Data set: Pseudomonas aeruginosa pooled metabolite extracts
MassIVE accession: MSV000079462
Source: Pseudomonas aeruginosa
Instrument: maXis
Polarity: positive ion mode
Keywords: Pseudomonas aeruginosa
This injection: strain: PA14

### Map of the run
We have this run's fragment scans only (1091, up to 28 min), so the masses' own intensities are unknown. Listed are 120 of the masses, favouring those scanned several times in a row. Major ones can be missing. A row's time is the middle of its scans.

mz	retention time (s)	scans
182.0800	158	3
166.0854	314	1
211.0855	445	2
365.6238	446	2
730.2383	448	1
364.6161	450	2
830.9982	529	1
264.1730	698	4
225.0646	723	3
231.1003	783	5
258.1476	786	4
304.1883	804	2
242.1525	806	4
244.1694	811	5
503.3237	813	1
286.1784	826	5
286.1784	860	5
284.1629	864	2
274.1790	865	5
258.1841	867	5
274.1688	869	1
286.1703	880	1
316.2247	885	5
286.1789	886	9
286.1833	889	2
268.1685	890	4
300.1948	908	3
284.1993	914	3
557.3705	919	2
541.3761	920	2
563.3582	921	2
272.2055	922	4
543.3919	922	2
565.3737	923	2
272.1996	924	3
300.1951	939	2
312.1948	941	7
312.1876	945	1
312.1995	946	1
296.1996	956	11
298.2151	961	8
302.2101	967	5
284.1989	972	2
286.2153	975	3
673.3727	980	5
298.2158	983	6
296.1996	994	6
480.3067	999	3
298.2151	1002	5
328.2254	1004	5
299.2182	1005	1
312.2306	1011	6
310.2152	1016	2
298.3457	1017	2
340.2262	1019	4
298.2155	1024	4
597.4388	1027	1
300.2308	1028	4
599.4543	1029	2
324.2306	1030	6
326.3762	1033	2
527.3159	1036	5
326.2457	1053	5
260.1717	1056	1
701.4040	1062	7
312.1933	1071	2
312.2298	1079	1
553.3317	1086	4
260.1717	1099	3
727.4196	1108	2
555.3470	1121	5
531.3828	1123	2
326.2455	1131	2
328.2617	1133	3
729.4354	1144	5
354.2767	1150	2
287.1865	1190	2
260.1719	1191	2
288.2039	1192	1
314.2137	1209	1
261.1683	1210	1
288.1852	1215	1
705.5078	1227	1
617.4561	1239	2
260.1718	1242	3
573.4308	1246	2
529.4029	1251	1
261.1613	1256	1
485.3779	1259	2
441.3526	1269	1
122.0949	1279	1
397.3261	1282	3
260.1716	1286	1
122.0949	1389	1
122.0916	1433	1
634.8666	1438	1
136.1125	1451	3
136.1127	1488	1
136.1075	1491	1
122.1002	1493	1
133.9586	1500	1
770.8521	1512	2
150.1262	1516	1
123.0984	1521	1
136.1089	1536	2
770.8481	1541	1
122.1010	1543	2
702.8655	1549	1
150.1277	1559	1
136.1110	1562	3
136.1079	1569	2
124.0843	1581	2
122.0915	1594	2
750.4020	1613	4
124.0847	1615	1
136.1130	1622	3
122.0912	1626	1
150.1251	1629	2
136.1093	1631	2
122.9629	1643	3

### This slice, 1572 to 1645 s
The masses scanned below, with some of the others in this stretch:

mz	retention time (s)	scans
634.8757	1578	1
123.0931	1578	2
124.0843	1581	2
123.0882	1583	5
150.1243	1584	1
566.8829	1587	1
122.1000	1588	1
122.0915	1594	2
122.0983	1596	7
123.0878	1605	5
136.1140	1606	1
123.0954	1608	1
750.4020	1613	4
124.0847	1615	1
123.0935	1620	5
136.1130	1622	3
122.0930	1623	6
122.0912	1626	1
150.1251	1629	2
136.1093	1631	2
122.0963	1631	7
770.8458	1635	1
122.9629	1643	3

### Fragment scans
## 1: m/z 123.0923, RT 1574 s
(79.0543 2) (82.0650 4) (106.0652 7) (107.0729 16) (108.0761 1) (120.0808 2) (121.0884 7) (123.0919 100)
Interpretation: Ion C7H11N2+, likely [M+H]+ of C7H10N2; structure open.
Annotated peaks: 79.0543 C6H7+; 82.0650 C5H8N+; 106.0652 C7H8N+; 107.0729 C7H9N+•
Ranked candidates for C7H10N2 [M+H]+: (3-methylphenyl)hydrazine, Cc1cccc(NN)c1 (8%); (4-methylphenyl)hydrazine, Cc1ccc(NN)cc1 (5%); 1-methyl-1-phenylhydrazine, CN(N)c1ccccc1 (4%); not listed (83%)

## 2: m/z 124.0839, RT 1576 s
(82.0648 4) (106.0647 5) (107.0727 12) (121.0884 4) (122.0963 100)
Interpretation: Not annotated.

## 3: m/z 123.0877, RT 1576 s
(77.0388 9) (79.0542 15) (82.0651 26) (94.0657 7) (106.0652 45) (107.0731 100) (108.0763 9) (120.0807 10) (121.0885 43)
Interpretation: Unknown.

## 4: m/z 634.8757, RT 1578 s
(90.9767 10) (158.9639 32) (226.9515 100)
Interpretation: Reads as salt cluster ion.

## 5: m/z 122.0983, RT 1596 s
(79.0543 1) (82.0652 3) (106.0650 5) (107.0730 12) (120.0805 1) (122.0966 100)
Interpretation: Ion C8H12N+, likely [M+H]+ of C8H11N; structure open.
Annotated peaks: 79.0543 C6H7+; 82.0652 C5H8N+; 106.0650 C7H8N+; 107.0730 C7H9N+•; 122.0966 C8H12N+ precursor
Ranked candidates for C8H11N [M+H]+: 2,4-Dimethylaniline, Cc1ccc(N)c(C)c1 (7%); 2,4,6-Trimethylpyridine, Cc1cc(C)nc(C)c1 (7%); 3,4-Dimethylaniline, Cc1ccc(N)cc1C (5%); 3,5-Xylidine, Cc1cc(C)cc(N)c1 (3%); not listed (78%)

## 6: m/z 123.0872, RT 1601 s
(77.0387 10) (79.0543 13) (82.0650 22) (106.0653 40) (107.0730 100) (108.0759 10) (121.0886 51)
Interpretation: No annotation.

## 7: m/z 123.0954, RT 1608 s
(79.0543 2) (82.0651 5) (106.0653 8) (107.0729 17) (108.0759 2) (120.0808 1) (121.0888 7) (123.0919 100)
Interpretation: No annotation.

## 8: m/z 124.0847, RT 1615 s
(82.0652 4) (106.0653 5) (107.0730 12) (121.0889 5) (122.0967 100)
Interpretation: No confident match or formula.

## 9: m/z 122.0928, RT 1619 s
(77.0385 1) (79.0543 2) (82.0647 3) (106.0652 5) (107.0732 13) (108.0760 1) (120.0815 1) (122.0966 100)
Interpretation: Ion C8H12N+, likely [M+H]+ of C8H11N; structure open.
Annotated peaks: 77.0385 C6H5+; 79.0543 C6H7+; 82.0647 C5H8N+; 106.0652 C7H8N+; 107.0732 C7H9N+•; 122.0966 C8H12N+ precursor
Ranked candidates for C8H11N [M+H]+: N,N-Dimethylaniline, CN(C)c1ccccc1 (16%); 2,4,6-Trimethylpyridine, Cc1cc(C)nc(C)c1 (6%); 2,4-Dimethylaniline, Cc1ccc(N)c(C)c1 (4%); 3,5-Xylidine, Cc1cc(C)cc(N)c1 (4%); not listed (70%)

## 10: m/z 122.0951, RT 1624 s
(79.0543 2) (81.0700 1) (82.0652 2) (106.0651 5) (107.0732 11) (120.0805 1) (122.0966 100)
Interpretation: [M+H]+ of C8H11N; a weak lead is N,N-Dimethylaniline, CN(C)c1ccccc1 or something close to it.
Annotated peaks: 79.0543 C6H7+; 81.0700 C6H9+; 82.0652 C5H8N+; 106.0651 C7H8N+; 107.0732 C7H9N+•; 122.0966 C8H12N+ precursor
Ranked candidates for C8H11N [M+H]+: N,N-Dimethylaniline, CN(C)c1ccccc1 (28%); 2,4,6-Trimethylpyridine, Cc1cc(C)nc(C)c1 (5%); not listed (67%)

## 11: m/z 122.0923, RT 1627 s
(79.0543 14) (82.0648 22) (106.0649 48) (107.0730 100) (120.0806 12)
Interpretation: Unknown.

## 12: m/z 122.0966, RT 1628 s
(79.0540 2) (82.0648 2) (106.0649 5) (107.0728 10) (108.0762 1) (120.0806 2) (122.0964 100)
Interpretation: [M+H]+ of C8H11N; a weak lead is N,N-Dimethylaniline, CN(C)c1ccccc1 or something close to it. Class: Pyridines and derivatives.
Annotated peaks: 79.0540 C6H7+; 82.0648 C5H8N+; 106.0649 C7H8N+; 107.0728 C7H9N+•; 122.0964 C8H12N+ precursor
Ranked candidates for C8H11N [M+H]+: N,N-Dimethylaniline, CN(C)c1ccccc1 (29%); 2,4,6-Trimethylpyridine, Cc1cc(C)nc(C)c1 (5%); not listed (66%)

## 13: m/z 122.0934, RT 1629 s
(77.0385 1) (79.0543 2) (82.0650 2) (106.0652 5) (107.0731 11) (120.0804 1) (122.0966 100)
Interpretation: Ion C8H12N+, likely [M+H]+ of C8H11N; structure open.
Annotated peaks: 77.0385 C6H5+; 79.0543 C6H7+; 82.0650 C5H8N+; 106.0652 C7H8N+; 107.0731 C7H9N+•; 122.0966 C8H12N+ precursor
Ranked candidates for C8H11N [M+H]+: N,N-Dimethylaniline, CN(C)c1ccccc1 (16%); 2,4,6-Trimethylpyridine, Cc1cc(C)nc(C)c1 (6%); 2,4-Dimethylaniline, Cc1ccc(N)c(C)c1 (4%); 3,5-Xylidine, Cc1cc(C)cc(N)c1 (4%); not listed (70%)

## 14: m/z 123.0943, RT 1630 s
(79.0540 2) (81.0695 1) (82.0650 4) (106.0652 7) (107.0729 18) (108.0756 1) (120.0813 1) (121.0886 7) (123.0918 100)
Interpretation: Not annotated.

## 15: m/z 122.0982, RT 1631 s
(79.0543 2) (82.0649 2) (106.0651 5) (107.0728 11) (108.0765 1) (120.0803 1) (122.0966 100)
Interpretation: By mass alone: 106.0651 C7H8N+, 79.0543 C6H7+.

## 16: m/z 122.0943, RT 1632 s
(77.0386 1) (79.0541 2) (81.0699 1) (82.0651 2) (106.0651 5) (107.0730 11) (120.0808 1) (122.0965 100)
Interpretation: By mass alone: 79.0541 C6H7+.

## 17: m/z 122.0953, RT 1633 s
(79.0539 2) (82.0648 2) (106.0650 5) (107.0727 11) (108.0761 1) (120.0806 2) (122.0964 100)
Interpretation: [M+H]+ of C8H11N; a weak lead is N,N-Dimethylaniline, CN(C)c1ccccc1 or something close to it.
Annotated peaks: 79.0539 C6H7+; 82.0648 C5H8N+; 106.0650 C7H8N+; 107.0727 C7H9N+•; 122.0964 C8H12N+ precursor
Ranked candidates for C8H11N [M+H]+: N,N-Dimethylaniline, CN(C)c1ccccc1 (29%); 2,4,6-Trimethylpyridine, Cc1cc(C)nc(C)c1 (5%); not listed (66%)

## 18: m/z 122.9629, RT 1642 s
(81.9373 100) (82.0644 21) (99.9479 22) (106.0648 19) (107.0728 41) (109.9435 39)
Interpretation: Reads as inorganic or metal-containing ion.

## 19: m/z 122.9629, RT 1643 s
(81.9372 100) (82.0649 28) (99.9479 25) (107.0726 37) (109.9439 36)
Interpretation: Reads as inorganic or metal-containing ion.

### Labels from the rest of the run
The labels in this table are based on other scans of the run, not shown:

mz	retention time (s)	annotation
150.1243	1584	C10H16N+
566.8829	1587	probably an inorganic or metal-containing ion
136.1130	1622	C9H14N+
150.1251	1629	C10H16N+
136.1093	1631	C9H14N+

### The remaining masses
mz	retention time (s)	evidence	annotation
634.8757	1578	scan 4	probably a salt cluster ion
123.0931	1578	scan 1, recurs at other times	probably C7H10N2 [M+H]+ (perhaps background, or a peak's tail)
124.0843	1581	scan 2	unknown
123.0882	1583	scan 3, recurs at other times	unknown (perhaps background, or a peak's tail)
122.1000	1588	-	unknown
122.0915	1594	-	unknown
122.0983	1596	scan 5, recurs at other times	probably C8H11N [M+H]+ (perhaps background, or a peak's tail)
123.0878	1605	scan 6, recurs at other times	unknown (perhaps background, or a peak's tail)
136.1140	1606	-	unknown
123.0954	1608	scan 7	unknown
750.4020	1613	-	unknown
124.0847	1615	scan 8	unknown
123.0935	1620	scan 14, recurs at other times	unknown (perhaps background, or a peak's tail)
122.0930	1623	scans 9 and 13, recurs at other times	probably C8H11N [M+H]+ (perhaps background, or a peak's tail)
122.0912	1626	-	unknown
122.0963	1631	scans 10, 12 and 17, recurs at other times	tentatively N,N-Dimethylaniline or an isomer, C8H11N [M+H]+, usually a lab contaminant (perhaps background, or a peak's tail)
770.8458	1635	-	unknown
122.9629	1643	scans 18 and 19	probably an inorganic or metal-containing ion